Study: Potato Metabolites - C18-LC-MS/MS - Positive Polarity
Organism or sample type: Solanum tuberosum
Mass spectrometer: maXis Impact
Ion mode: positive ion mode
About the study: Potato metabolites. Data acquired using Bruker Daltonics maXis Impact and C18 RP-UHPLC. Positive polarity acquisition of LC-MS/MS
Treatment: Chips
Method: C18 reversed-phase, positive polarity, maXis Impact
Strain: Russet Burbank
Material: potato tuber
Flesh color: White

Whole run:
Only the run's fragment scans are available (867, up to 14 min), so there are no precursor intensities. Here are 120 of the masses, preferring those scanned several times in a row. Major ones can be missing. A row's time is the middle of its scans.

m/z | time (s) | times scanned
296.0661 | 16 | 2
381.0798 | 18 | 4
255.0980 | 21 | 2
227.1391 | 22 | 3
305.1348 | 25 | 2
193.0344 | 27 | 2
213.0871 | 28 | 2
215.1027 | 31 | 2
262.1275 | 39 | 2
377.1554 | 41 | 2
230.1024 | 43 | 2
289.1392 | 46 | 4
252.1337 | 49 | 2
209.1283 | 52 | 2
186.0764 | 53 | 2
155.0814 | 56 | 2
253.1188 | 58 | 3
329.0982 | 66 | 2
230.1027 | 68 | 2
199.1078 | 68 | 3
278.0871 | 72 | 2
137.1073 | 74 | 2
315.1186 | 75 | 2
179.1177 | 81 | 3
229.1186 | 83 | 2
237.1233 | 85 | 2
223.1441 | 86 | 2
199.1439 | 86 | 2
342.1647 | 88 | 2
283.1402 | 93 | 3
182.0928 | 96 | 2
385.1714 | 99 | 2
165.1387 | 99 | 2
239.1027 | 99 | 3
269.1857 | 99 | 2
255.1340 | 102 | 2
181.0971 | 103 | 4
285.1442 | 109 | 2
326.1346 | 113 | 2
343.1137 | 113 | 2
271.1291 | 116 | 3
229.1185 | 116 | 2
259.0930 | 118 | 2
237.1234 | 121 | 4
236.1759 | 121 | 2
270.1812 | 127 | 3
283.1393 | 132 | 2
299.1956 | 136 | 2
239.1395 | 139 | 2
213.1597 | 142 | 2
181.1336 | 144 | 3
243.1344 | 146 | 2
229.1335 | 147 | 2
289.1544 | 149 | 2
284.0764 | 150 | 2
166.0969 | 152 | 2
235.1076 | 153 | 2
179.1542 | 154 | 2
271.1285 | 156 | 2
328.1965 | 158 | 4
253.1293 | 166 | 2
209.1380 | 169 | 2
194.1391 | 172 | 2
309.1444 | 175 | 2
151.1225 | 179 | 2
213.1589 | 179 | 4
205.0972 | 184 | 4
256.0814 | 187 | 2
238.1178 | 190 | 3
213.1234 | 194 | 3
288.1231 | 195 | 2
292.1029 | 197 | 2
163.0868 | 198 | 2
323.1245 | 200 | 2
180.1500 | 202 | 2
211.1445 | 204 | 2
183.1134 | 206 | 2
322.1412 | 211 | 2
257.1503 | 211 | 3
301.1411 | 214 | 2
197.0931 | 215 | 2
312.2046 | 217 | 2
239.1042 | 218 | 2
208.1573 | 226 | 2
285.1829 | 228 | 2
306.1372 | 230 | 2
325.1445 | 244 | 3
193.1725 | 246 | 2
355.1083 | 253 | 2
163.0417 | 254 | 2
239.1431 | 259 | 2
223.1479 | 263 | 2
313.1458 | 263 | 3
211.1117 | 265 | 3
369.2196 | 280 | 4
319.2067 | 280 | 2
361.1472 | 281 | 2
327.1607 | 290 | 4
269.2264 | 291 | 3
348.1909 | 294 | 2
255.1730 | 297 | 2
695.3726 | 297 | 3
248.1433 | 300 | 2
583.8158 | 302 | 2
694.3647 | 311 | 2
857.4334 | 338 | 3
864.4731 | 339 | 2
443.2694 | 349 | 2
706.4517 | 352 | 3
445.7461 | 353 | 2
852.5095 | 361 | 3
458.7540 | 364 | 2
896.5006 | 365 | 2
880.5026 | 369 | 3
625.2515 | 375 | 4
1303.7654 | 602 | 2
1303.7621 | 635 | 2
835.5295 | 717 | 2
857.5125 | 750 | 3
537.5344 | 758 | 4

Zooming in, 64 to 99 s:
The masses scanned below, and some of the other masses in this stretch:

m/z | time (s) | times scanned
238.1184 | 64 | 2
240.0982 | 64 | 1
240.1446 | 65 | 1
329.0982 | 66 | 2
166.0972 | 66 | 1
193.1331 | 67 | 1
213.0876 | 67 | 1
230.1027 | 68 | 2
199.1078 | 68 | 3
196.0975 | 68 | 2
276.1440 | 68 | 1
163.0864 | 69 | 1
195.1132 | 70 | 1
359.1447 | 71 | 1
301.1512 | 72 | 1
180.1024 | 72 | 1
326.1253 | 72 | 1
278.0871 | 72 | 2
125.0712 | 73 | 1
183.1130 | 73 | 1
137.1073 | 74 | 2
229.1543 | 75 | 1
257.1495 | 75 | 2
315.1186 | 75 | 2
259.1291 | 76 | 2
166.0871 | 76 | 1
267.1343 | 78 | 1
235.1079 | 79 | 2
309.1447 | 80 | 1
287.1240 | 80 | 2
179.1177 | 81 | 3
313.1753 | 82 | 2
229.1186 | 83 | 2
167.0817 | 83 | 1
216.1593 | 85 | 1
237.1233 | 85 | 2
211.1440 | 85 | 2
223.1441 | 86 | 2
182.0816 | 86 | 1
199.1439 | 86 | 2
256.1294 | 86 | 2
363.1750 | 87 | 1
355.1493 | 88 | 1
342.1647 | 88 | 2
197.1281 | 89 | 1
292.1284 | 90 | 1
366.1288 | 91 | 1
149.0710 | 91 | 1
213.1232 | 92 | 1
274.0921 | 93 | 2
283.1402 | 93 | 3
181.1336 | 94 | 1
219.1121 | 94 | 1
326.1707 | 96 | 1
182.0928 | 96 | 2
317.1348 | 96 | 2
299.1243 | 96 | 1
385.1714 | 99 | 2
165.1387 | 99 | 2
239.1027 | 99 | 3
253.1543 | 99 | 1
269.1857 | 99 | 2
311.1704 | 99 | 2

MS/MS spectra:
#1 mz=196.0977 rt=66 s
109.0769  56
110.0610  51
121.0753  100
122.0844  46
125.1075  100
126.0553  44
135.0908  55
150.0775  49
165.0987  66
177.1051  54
Tentative composition C10H14NO3+. Much of the strong signal is not assigned to this ion.

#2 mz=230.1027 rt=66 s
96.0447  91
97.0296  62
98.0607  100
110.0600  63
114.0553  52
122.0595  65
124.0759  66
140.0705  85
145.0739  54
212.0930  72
The ion is C10H16NO5+. Confidence 0.93.
Peaks:
96.0447 C5H6NO+
97.0296 C5H5O2+
98.0607 C5H8NO+
110.0600 C6H8NO+
114.0553 C5H8NO2+
122.0595 C7H8NO+
124.0759 C7H10NO+
140.0705 C7H10NO2+
212.0930 C10H14NO4+

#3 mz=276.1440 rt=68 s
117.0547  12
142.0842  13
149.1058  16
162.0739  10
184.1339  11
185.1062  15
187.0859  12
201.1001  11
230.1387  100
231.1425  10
Tentative composition C12H22NO6+. Confidence 0.57. Likely class: Carboxylic acids and derivatives.
Peaks:
117.0547 C5H9O3+
184.1339 C10H18NO2+
230.1387 C11H20NO4+

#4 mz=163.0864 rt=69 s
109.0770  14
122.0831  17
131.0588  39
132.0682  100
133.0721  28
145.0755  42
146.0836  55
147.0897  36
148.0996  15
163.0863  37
Likely formula C9H10N2O ([M+H]+, ion C9H11N2O+). Confidence 0.87.
Peaks:
109.0770 C6H9N2+
122.0831 C7H10N2+•
132.0682 C8H8N2+•
145.0755 C9H9N2+
146.0836 C9H10N2+•
163.0863 precursor

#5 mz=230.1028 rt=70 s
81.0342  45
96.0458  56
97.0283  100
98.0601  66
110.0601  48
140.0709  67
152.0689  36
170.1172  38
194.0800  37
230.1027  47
The ion is C10H16NO5+. This scan alone may not settle the call. Confidence 0.91.
Peaks:
81.0342 C5H5O+
97.0283 C5H5O2+
98.0601 C5H8NO+
110.0601 C6H8NO+
140.0709 C7H10NO2+
194.0800 C10H12NO3+
230.1027 precursor

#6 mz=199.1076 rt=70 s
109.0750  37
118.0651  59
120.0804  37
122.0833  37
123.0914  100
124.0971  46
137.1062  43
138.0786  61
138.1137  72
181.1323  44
Tentative composition C9H15N2O3+. Confidence 0.80.
Peaks:
109.0750 C6H9N2+
118.0651 C8H8N+
120.0804 C8H10N+
122.0833 C7H10N2+•
123.0914 C7H11N2+
137.1062 C8H13N2+
138.0786 C7H10N2O+•

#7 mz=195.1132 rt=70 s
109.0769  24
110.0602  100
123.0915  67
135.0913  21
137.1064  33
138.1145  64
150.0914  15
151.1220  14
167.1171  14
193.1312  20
Likely formula C10H14N2O2 ([M+H]+, ion C10H15N2O2+). Confidence 0.83.
Peaks:
109.0769 C6H9N2+
110.0602 C6H8NO+
123.0915 C7H11N2+
137.1064 C8H13N2+
150.0914 C9H12NO+
151.1220 C9H15N2+
167.1171 C9H15N2O+

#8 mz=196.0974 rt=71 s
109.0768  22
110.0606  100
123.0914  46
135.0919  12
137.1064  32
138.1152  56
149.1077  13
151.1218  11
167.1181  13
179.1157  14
Tentative composition C10H14NO3+. Much of the strong signal is not assigned to this ion.

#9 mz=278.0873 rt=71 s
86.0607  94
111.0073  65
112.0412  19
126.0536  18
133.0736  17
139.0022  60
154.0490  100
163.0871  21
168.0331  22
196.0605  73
Small ions: 111.0073 C5H3O3+, 86.0607 C4H8NO+.

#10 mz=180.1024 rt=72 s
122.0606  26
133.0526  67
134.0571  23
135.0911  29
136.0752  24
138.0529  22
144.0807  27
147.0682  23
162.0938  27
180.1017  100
Likely formula C10H13NO2 ([M+H]+, ion C10H14NO2+).

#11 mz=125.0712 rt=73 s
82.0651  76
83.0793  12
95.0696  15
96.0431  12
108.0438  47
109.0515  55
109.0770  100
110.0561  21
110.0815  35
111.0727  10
Likely formula C6H8N2O ([M+H]+, ion C6H9N2O+). Confidence 0.80.
Peaks:
82.0651 C5H8N+
96.0431 C5H6NO+
108.0438 C6H6NO+
109.0515 C6H7NO+•
Candidates for C6H8N2O [M+H]+, with the chance of each:
4,6-dimethyl-1H-pyrimidin-2-one, Cc1cc(C)[nH]c(=O)n1, p=0.17
5,6-dimethyl-1-oxidopyrimidin-1-ium, Cc1cnc[n+]([O-])c1C, p=0.09
other, p=0.74

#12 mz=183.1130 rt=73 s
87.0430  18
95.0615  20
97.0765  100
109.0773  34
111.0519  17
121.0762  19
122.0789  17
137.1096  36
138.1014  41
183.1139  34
Likely formula C9H14N2O2 ([M+H]+, ion C9H15N2O2+).

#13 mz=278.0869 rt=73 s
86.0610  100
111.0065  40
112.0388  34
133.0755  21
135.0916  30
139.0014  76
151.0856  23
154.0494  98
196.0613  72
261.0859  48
Small ions: 112.0388 C5H6NO2+, 86.0610 C4H8NO+.

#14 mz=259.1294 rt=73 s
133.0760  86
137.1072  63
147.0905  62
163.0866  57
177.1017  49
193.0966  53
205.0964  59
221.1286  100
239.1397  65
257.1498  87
Tentative composition C11H19N2O5+. Confidence 0.52.
Peaks:
133.0760 C8H9N2+
137.1072 C8H13N2+
163.0866 C9H11N2O+
177.1017 C10H13N2O+
193.0966 C10H13N2O2+
205.0964 C11H13N2O2+

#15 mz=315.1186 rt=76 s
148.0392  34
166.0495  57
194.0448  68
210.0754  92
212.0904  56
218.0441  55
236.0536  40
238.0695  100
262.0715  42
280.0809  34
The ion is C13H19N2O7+. Confidence 0.94.
Peaks:
148.0392 C8H6NO2+
166.0495 C8H8NO3+
194.0448 C9H8NO4+
210.0754 C10H12NO4+
212.0904 C10H14NO4+
218.0441 C11H8NO4+
236.0536 C11H10NO5+
238.0695 C11H12NO5+
262.0715 C13H12NO5+
280.0809 C13H14NO6+

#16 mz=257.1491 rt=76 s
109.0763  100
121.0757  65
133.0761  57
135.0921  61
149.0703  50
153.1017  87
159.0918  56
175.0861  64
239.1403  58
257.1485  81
Tentative composition C12H21N2O4+. Confidence 0.72.
Peaks:
109.0763 C6H9N2+
121.0757 C7H9N2+
133.0761 C8H9N2+
153.1017 C8H13N2O+
159.0918 C10H11N2+
175.0861 C10H11N2O+
239.1403 C12H19N2O3+
257.1485 precursor

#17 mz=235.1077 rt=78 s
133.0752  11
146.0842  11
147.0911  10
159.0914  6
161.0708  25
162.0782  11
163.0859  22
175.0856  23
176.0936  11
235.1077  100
The ion is C12H15N2O3+. Confidence 1.00.
Peaks:
133.0752 C8H9N2+
146.0842 C9H10N2+•
159.0914 C10H11N2+
161.0708 C9H9N2O+
162.0782 C9H10N2O+•
163.0859 C9H11N2O+
175.0856 C10H11N2O+
176.0936 C10H12N2O+•
235.1077 precursor

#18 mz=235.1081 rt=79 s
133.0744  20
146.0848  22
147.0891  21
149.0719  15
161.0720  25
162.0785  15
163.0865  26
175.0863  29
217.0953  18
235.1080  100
Likely formula C12H14N2O3 ([M+H]+, ion C12H15N2O3+). Confidence 0.83.
Peaks:
146.0848 C9H10N2+•
149.0719 C8H9N2O+
161.0720 C9H9N2O+
162.0785 C9H10N2O+•
163.0865 C9H11N2O+
175.0863 C10H11N2O+
235.1080 precursor

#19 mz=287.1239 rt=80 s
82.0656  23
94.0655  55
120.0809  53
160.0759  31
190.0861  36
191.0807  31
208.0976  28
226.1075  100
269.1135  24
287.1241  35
Likely formula C12H18N2O6 ([M+H]+, ion C12H19N2O6+). Confidence 0.93.
Peaks:
82.0656 C5H8N+
94.0655 C6H8N+
120.0809 C8H10N+
160.0759 C10H10NO+
190.0861 C11H12NO2+
191.0807 C10H11N2O2+
208.0976 C11H14NO3+
226.1075 C11H16NO4+
269.1135 C12H17N2O5+
287.1241 precursor

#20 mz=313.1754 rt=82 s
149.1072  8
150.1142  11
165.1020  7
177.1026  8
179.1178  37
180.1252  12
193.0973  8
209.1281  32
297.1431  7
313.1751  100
Ranked ion formulas (unconfirmed): C15H25N2O5+ 0.48.

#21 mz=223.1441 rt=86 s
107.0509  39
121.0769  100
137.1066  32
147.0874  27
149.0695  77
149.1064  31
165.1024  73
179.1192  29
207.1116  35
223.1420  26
Tentative composition C12H19N2O2+.

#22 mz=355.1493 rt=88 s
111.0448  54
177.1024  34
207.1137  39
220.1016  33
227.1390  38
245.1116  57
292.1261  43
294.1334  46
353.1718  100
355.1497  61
Small ions: 111.0448 C6H7O2+.

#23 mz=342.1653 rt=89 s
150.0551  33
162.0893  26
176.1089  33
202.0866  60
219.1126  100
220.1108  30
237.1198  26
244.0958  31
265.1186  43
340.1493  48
Ranked ion formulas (unconfirmed): C15H24N3O6+ 0.42.

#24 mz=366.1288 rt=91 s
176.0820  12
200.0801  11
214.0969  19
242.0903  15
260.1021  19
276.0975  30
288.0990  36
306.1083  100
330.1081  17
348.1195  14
Likely formula C16H19N3O7 ([M+H]+, ion C16H20N3O7+). Confidence 0.85.
Peaks:
176.0820 C9H10N3O+
200.0801 C8H12N2O4+•
214.0969 C12H12N3O+
242.0903 C10H14N2O5+•
260.1021 C13H14N3O3+
276.0975 C13H14N3O4+
306.1083 C14H16N3O5+
330.1081 C16H16N3O5+
348.1195 C16H18N3O6+

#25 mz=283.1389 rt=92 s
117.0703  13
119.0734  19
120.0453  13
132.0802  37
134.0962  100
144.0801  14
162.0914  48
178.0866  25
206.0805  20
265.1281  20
Likely formula C12H18N4O4 ([M+H]+, ion C12H19N4O4+). Confidence 0.92.
Peaks:
117.0703 C9H9+
119.0734 C8H9N+•
120.0453 C7H6NO+
132.0802 C9H10N+
134.0962 C9H12N+
144.0801 C10H10N+
162.0914 C10H12NO+
178.0866 C10H12NO2+
206.0805 C11H12NO3+
265.1281 C12H17N4O3+

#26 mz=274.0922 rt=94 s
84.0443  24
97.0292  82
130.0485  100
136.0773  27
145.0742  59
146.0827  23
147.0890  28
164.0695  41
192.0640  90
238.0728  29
Tentative composition C11H16NO7+. Confidence 0.75.
Peaks:
84.0443 C4H6NO+
97.0292 C5H5O2+
130.0485 C5H8NO3+
164.0695 C9H10NO2+
192.0640 C10H10NO3+

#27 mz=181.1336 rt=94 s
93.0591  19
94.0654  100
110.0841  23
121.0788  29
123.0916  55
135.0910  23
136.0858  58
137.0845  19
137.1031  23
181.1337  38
Likely formula C10H16N2O ([M+H]+, ion C10H17N2O+). Confidence 0.90.
Peaks:
94.0654 C6H8N+
123.0916 C7H11N2+
137.0845 C8H11NO+•
181.1337 precursor

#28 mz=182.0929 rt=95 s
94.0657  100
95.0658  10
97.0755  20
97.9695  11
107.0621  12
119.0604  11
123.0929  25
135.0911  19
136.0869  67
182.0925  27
Likely formula C8H11N3O2 ([M+H]+, ion C8H12N3O2+). Confidence 0.82.
Peaks:
94.0657 C6H8N+
97.0755 C5H9N2+
119.0604 C7H7N2+
136.0869 C7H10N3+
182.0925 precursor

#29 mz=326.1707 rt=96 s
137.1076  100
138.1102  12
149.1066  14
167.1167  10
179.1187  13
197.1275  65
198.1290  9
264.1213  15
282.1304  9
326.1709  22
Ranked ion formulas (unconfirmed): C15H24N3O5+ 0.82. The first would be C15H23N3O5 as [M+H]+. Assuming C15H24N3O5+: peaks explained: 264.1213 C14H18NO4+, 197.1275 C10H17N2O2+, 179.1187 C10H15N2O+, 167.1167 C9H15N2O+, 149.1066 C9H13N2+, 137.1076 C8H13N2+. Losses from the precursor: C5H7NO3 to 197.1275.

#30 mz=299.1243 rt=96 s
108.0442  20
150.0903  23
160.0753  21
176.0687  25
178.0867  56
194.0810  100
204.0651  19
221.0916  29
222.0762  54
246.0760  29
Tentative composition C13H19N2O6+. Confidence 0.81.
Peaks:
108.0442 C6H6NO+
150.0903 C9H12NO+
160.0753 C10H10NO+
178.0867 C10H12NO2+
194.0810 C10H12NO3+
204.0651 C11H10NO3+
221.0916 C11H13N2O3+
222.0762 C11H12NO4+
246.0760 C13H12NO4+

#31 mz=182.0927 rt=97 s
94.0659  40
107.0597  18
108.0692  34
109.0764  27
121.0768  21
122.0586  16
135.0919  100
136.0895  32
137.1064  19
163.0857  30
The ion is C8H12N3O2+. This scan alone may not settle the call.

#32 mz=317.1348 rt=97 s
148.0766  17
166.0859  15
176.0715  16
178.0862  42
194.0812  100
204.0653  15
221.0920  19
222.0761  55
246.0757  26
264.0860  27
Tentative composition C13H21N2O7+. Confidence 0.61.
Peaks:
148.0766 C9H10NO+
166.0859 C9H12NO2+
176.0715 C10H10NO2+
178.0862 C10H12NO2+
194.0812 C10H12NO3+
204.0653 C11H10NO3+
221.0920 C11H13N2O3+
222.0761 C11H12NO4+
246.0757 C13H12NO4+
264.0860 C13H14NO5+

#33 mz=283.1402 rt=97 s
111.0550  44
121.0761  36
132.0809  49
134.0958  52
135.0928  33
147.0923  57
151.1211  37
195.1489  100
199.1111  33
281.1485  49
Likely formula C12H18N4O4 ([M+H]+, ion C12H19N4O4+). Confidence 0.87. Likely class: Carboxylic acids and derivatives. This scan alone may not settle the call.
Peaks:
111.0550 C5H7N2O+
121.0761 C7H9N2+
132.0809 C9H10N+
134.0958 C9H12N+
195.1489 C11H19N2O+

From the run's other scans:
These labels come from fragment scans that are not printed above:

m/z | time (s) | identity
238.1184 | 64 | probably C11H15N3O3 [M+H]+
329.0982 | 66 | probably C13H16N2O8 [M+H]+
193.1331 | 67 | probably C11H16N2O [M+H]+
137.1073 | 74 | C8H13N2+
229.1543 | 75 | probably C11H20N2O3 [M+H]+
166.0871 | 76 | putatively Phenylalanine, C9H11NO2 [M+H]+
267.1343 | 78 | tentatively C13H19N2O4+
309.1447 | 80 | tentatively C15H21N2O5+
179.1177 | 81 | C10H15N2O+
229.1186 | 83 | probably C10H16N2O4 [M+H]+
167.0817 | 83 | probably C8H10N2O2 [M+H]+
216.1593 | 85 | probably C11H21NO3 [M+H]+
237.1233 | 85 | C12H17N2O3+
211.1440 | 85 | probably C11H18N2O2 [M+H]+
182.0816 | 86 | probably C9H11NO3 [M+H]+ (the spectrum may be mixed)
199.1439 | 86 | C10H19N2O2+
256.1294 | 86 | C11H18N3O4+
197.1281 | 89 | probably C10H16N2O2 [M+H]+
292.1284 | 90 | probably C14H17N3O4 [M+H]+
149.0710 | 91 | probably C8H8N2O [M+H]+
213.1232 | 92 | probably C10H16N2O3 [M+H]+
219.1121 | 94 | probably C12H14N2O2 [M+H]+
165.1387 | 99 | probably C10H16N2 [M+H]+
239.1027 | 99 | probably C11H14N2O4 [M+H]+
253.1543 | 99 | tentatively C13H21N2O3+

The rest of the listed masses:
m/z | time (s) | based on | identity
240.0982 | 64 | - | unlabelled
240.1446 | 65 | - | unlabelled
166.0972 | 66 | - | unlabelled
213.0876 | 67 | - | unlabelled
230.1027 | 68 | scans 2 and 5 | C10H16NO5+
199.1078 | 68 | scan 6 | tentatively C9H15N2O3+
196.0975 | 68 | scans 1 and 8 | tentatively C10H14NO3+ (the spectrum may be mixed)
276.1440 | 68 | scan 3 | tentatively C12H22NO6+
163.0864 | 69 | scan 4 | probably C9H10N2O [M+H]+
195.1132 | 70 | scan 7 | probably C10H14N2O2 [M+H]+
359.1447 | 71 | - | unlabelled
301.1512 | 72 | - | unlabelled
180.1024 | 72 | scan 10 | probably C10H13NO2 [M+H]+
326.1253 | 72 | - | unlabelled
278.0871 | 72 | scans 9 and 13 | unlabelled
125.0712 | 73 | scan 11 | probably C6H8N2O [M+H]+
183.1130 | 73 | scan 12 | probably C9H14N2O2 [M+H]+
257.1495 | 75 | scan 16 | tentatively C12H21N2O4+
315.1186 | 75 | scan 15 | C13H19N2O7+
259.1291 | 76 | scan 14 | tentatively C11H19N2O5+
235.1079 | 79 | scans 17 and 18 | probably C12H14N2O3 [M+H]+
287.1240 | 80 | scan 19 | probably C12H18N2O6 [M+H]+
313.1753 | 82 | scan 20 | unlabelled
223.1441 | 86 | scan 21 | tentatively C12H19N2O2+
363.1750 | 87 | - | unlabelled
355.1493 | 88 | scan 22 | unlabelled
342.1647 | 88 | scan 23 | unlabelled
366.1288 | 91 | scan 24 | probably C16H19N3O7 [M+H]+
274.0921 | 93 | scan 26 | tentatively C11H16NO7+
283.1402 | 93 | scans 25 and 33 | probably C12H18N4O4 [M+H]+
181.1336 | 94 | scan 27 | probably C10H16N2O [M+H]+
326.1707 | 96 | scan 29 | unlabelled
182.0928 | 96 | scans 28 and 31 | probably C8H11N3O2 [M+H]+
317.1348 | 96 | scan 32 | tentatively C13H21N2O7+
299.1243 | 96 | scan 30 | tentatively C13H19N2O6+
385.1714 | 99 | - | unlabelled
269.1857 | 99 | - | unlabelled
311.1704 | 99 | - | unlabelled